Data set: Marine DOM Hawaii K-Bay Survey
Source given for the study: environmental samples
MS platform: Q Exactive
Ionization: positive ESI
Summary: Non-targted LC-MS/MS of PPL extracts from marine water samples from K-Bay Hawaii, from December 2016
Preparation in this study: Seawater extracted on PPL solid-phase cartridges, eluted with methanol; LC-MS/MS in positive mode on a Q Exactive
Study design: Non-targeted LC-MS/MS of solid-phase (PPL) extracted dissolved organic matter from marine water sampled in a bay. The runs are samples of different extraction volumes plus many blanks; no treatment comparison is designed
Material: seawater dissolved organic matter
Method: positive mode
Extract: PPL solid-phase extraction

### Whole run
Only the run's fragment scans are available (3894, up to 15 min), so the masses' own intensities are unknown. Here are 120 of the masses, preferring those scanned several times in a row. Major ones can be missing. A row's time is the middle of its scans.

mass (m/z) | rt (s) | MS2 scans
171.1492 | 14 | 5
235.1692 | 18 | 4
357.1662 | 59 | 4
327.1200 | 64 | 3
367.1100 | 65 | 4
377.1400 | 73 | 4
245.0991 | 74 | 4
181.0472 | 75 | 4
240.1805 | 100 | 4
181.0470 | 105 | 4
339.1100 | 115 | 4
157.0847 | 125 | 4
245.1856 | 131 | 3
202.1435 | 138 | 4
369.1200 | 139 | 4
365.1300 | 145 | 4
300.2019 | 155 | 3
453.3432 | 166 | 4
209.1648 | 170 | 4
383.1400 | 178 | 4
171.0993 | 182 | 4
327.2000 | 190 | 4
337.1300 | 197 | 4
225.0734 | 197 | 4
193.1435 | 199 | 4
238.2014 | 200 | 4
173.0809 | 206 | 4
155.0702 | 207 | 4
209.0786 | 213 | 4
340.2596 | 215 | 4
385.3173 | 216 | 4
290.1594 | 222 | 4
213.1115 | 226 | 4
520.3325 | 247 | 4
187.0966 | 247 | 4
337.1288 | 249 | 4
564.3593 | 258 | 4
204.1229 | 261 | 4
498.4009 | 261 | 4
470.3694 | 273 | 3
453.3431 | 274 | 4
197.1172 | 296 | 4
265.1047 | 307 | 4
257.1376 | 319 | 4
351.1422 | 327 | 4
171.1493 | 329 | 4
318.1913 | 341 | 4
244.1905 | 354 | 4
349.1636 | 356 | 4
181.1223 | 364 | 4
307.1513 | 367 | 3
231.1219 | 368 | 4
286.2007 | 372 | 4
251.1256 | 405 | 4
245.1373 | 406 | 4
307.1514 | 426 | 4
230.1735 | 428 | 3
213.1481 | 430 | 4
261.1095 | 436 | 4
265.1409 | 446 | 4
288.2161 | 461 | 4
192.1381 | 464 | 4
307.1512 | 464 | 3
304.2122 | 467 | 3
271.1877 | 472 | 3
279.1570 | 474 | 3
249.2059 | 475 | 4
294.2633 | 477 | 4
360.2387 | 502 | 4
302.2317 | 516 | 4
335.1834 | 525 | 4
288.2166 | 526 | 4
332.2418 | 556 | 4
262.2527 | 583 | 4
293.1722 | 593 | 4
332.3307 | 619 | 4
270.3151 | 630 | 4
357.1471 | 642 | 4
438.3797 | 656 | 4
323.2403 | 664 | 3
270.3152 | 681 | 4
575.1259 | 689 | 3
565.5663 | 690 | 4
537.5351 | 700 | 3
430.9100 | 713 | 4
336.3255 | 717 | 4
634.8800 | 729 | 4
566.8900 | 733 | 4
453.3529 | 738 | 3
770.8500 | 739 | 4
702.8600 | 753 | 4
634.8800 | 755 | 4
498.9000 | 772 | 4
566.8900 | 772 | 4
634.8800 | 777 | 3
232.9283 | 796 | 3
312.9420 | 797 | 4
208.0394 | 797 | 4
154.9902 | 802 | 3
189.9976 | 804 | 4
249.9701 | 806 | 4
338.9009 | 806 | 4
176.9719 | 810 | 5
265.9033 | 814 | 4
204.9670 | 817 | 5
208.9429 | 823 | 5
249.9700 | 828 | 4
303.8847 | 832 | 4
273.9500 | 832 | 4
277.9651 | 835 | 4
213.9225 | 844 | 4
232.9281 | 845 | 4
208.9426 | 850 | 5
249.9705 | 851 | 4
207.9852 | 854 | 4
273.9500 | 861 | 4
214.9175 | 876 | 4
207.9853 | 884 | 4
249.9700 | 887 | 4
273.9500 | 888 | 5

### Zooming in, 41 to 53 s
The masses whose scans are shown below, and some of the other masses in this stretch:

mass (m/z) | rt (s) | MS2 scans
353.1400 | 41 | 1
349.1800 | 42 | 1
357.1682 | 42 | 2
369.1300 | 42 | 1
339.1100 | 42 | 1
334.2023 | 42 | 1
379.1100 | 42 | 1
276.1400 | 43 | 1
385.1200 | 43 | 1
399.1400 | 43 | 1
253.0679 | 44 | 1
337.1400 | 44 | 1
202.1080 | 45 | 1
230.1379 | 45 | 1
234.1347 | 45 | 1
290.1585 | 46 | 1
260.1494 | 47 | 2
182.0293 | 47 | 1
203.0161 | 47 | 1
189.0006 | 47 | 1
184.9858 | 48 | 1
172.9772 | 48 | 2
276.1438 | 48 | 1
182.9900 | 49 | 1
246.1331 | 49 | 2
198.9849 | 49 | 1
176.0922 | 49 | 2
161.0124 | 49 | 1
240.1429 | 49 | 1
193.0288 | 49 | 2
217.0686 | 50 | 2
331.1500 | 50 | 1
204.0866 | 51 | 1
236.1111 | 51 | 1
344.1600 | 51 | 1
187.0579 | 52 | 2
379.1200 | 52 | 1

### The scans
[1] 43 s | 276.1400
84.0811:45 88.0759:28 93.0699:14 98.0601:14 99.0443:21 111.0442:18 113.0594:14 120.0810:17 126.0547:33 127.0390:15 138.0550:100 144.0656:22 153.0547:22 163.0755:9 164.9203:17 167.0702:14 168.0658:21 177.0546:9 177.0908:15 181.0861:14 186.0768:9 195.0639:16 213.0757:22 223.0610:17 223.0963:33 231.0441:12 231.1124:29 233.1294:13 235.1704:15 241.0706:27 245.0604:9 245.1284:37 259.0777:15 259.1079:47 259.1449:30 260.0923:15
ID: Fragments with one fitting formula: 120.0810 C8H10N+, 93.0699 C7H9+, 88.0759 C4H10NO+, 84.0811 C5H10N+.

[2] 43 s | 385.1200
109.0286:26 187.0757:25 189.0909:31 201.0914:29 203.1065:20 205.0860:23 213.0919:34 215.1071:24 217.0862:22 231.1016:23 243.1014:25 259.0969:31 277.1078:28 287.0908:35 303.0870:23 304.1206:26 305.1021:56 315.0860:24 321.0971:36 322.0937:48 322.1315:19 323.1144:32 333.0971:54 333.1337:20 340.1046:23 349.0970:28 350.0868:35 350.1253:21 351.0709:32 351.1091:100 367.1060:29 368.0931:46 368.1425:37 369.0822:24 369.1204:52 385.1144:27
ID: Best ion formula, uncertain: C20H18FN2O5+.
Fragment ions: m/z 368.0931 C20H15FNO5+ (NH3 lost); m/z 351.1091 C20H17NO5+•; m/z 350.1253 C20H18N2O4+•; m/z 349.0970 C20H14FN2O3+ (2 H2O lost); m/z 340.1046 C18H16N2O5+•; m/z 323.1144 C19H17NO4+•; m/z 322.1315 C19H18N2O3+•; m/z 322.0937 C18H14N2O4+•; m/z 287.0908 C16H15O5+ (C4H3FN2 lost); m/z 243.1014 C15H15O3+ (C5H3FN2O2 lost); m/z 203.1065 C13H15O2+ (C7H3FN2O3 lost); m/z 189.0909 C12H13O2+ (C8H5FN2O3 lost); m/z 109.0286 C6H5O2+

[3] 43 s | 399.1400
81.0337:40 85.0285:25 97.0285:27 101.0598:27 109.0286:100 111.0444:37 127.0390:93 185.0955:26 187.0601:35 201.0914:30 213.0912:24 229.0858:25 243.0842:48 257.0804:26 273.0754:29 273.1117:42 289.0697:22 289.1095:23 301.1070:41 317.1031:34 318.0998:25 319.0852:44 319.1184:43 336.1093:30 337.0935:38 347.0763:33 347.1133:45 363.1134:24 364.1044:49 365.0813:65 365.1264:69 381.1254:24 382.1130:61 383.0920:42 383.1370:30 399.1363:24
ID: Best ion formula, uncertain: C17H23N2O9+.
Fragment ions: m/z 399.1363 precursor; m/z 382.1130 C17H20NO9+ (NH3 lost); m/z 364.1044 C17H18NO8+ (H2O + NH3 lost); m/z 337.0935 C16H17O8+ (CH6N2O lost); m/z 336.1093 C16H18NO7+ (CH5NO2 lost); m/z 289.0697 C15H13O6+; m/z 273.1117 C16H17O4+ (CH6N2O5 lost); m/z 273.0754 C15H13O5+; m/z 257.0804 C15H13O4+; m/z 229.0858 C14H13O3+ (C3H10N2O6 lost); m/z 213.0912 C14H13O2+ (C3H10N2O7 lost); m/z 201.0914 C13H13O2+ (C4H10N2O7 lost); m/z 187.0601 C8H11O5+; m/z 185.0955 C13H13O+; m/z 127.0390 C6H7O3+; m/z 111.0444 C6H7O2+; m/z 109.0286 C6H5O2+; m/z 101.0598 C5H9O2+; m/z 97.0285 C5H5O2+; m/z 85.0285 C4H5O2+; m/z 81.0337 C5H5O+

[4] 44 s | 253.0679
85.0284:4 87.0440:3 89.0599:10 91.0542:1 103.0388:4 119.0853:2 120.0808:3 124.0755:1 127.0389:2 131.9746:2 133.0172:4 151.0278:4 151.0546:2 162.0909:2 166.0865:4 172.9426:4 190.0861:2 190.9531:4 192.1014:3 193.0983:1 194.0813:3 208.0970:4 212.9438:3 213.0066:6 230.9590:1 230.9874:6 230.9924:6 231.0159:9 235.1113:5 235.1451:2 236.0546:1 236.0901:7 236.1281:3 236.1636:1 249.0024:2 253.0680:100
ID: Fragments with one fitting formula: 103.0388 C4H7O3+, 91.0542 C7H7+, 89.0599 C4H9O2+, 87.0440 C4H7O2+, 85.0284 C4H5O2+.

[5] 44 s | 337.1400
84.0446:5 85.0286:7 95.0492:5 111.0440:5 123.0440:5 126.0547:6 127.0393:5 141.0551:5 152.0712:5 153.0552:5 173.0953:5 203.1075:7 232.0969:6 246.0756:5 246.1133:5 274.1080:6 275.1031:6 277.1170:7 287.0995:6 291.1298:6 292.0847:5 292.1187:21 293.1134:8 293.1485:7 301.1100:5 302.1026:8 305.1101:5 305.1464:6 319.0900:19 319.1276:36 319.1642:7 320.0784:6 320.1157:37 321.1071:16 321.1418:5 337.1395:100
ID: Neutral losses: H2O + NH3 to 302.1026, CH3NO to 292.1187, C3H9NO2 to 246.0756. Fragments with one fitting formula: 153.0552 C8H9O3+, 152.0712 C8H10NO2+, 141.0551 C7H9O3+, 127.0393 C6H7O3+, 85.0286 C4H5O2+, 84.0446 C4H6NO+.

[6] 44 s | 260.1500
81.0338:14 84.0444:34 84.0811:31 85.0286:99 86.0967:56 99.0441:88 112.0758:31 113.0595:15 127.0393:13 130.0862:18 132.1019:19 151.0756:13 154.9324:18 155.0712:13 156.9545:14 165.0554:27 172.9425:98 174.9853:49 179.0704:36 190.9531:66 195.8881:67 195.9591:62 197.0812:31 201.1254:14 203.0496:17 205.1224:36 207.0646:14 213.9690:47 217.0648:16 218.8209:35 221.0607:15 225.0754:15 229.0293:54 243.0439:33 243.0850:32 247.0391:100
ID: Fragments with one fitting formula: 155.0712 C8H11O3+, 127.0393 C6H7O3+, 86.0967 C5H12N+, 85.0286 C4H5O2+, 84.0811 C5H10N+, 84.0444 C4H6NO+, 81.0338 C5H5O+.

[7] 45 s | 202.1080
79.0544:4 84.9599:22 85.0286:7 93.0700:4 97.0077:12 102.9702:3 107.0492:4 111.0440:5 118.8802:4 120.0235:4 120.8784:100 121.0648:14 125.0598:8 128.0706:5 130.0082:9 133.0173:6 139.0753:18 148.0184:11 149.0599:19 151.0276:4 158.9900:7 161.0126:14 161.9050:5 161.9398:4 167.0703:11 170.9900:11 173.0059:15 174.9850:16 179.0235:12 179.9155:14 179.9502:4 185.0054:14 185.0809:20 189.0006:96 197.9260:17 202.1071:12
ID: Best ion formula, uncertain: C9H16NO4+. Some main peaks are unassigned, so the spectrum may be mixed.

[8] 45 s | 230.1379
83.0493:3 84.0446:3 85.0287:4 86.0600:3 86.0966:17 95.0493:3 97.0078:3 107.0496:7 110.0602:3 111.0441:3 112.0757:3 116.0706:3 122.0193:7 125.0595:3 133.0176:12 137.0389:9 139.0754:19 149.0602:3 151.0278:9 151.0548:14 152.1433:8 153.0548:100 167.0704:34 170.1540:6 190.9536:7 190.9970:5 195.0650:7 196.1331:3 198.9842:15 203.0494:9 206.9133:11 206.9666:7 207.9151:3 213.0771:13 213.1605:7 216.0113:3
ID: Best ion formula, uncertain: C11H20NO4+.
Fragment ions: m/z 167.0704 C9H11O3+; m/z 153.0548 C8H9O3+; m/z 152.1433 C10H18N+ (CH2O4 lost); m/z 139.0754 C8H11O2+ (C3H9NO2 lost); m/z 107.0496 C7H7O+; m/z 86.0966 C5H12N+ (C6H8O4 lost)

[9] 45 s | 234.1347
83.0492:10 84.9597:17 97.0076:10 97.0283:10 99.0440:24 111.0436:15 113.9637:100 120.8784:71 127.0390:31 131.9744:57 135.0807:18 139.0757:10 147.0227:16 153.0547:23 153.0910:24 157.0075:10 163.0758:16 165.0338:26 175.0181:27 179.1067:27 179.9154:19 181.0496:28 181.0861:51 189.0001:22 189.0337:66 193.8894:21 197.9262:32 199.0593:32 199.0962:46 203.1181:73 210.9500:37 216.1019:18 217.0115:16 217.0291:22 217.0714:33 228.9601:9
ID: Not annotated.

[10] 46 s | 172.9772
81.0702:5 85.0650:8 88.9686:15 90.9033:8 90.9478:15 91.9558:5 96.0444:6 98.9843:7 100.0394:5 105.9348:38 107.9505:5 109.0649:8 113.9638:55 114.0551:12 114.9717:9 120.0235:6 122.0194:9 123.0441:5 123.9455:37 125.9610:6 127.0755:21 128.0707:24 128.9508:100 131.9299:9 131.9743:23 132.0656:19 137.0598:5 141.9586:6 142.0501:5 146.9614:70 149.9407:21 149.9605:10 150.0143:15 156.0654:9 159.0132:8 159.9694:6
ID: Likely inorganic or metal-containing ion.

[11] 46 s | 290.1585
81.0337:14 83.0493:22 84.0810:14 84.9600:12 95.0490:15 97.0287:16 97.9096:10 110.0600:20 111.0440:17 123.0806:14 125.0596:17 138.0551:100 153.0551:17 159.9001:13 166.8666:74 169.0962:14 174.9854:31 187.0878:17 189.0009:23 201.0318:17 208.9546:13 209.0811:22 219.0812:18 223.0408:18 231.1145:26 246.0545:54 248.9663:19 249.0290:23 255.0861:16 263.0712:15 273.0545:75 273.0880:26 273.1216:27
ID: Fragments with one fitting formula: 97.0287 C5H5O2+, 84.0810 C5H10N+, 81.0337 C5H5O+.

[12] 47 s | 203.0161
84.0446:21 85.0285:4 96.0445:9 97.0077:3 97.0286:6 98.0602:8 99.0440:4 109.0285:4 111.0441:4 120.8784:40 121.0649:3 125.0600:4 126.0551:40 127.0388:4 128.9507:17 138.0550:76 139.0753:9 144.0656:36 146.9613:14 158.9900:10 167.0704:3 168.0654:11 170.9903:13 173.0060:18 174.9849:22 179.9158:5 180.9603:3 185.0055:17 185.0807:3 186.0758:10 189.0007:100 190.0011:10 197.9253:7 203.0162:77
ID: Reads as calcium adduct ion (CaC5H11N2O2S+). This scan alone may not settle the call.

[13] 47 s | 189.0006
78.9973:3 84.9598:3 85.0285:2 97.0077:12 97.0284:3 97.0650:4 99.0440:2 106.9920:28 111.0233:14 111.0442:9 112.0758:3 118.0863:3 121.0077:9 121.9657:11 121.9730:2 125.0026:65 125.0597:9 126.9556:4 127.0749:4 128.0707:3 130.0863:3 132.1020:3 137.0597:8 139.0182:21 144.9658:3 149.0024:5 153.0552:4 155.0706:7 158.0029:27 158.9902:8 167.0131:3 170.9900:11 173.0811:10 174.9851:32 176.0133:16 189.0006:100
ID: Neutral losses: H2O to 170.9900, CH2O to 158.9902.

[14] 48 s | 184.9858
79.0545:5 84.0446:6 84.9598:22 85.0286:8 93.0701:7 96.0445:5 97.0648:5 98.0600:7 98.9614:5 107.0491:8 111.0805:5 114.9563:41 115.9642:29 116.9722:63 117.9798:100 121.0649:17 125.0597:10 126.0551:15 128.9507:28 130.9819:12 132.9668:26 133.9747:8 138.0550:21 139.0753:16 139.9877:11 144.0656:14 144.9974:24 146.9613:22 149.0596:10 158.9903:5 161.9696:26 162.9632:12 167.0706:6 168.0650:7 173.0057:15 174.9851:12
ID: Likely inorganic or metal-containing ion. This scan alone may not settle the call.

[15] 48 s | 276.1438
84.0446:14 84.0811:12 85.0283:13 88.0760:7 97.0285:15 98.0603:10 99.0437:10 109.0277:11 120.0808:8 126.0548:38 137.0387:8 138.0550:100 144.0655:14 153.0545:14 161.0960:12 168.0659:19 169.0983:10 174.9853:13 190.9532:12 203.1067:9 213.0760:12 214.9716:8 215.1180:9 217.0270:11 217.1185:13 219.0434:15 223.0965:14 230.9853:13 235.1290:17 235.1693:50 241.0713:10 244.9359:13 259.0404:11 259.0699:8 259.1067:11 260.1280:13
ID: Best ion formula, uncertain: C12H22NO6+.
Ranked candidates for C12H21NO6 [M+H]+: CC(=O)NC1C(OC2CCC2)OC(CO)C(O)C1O, p=0.20; C=CCOC1C(O)C(CO)OC(OC)C1NC(C)=O, p=0.05; not listed, p=0.75
Fragment ions: m/z 223.0965 C12H15O4+ (2 H2O + NH3 lost); m/z 213.0760 C10H13O5+; m/z 161.0960 C11H13O+; m/z 144.0655 C6H10NO3+ (C6H12O3 lost); m/z 138.0550 C7H8NO2+; m/z 126.0548 C6H8NO2+ (C6H14O4 lost); m/z 120.0808 C8H10N+; m/z 109.0277 C6H5O2+; m/z 99.0437 C5H7O2+ (C7H15NO4 lost); m/z 98.0603 C5H8NO+ (C7H14O5 lost); m/z 97.0285 C5H5O2+ (C7H17NO4 lost); m/z 88.0760 C4H10NO+ (C8H12O5 lost); m/z 85.0283 C4H5O2+ (C8H17NO4 lost); m/z 84.0811 C5H10N+ (C7H12O6 lost); m/z 84.0446 C4H6NO+ (C8H16O5 lost)

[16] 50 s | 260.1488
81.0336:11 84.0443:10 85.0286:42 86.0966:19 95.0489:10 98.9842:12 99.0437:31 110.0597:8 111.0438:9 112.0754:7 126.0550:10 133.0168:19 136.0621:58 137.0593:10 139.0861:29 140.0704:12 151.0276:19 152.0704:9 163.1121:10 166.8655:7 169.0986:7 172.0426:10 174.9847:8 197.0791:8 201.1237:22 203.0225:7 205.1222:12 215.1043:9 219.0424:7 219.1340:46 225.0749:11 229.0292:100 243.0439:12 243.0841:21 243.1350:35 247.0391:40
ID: Fragments with one fitting formula: 86.0966 C5H12N+, 85.0286 C4H5O2+, 84.0443 C4H6NO+.

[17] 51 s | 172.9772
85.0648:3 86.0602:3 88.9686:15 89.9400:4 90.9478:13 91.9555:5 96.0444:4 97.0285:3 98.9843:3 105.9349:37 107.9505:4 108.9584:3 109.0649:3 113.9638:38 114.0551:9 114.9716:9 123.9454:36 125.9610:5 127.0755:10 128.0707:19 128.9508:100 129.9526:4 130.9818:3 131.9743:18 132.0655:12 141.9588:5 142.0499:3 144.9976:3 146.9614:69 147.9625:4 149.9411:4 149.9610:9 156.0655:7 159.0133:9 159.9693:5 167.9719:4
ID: Likely inorganic or metal-containing ion.

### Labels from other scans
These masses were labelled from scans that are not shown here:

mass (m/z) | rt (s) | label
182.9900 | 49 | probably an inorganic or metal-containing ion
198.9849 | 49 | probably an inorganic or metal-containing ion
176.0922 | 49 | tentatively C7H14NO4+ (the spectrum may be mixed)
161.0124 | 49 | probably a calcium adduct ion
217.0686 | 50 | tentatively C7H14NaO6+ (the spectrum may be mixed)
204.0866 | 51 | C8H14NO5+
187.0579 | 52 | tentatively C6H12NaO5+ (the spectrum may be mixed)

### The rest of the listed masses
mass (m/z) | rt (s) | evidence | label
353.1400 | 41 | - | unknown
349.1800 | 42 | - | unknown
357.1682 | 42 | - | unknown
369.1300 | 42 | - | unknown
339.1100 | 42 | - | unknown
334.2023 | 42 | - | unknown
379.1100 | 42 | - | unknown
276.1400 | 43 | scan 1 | unknown
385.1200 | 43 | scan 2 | tentatively C20H18FN2O5+
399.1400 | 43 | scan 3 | tentatively C17H23N2O9+
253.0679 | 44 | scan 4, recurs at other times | unknown (perhaps background, or a peak's tail)
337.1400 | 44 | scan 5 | unknown
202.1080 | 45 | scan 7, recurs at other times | tentatively C9H16NO4+ (the spectrum may be mixed) (perhaps background, or a peak's tail)
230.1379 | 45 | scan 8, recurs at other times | tentatively C11H20NO4+ (perhaps background, or a peak's tail)
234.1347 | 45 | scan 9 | unknown
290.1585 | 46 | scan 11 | unknown
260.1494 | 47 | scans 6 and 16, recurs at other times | unknown (perhaps background, or a peak's tail)
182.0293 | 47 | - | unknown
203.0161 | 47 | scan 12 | probably a calcium adduct ion
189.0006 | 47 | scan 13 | unknown
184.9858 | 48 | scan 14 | probably an inorganic or metal-containing ion
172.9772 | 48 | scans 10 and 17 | probably an inorganic or metal-containing ion
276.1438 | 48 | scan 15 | tentatively C12H22NO6+
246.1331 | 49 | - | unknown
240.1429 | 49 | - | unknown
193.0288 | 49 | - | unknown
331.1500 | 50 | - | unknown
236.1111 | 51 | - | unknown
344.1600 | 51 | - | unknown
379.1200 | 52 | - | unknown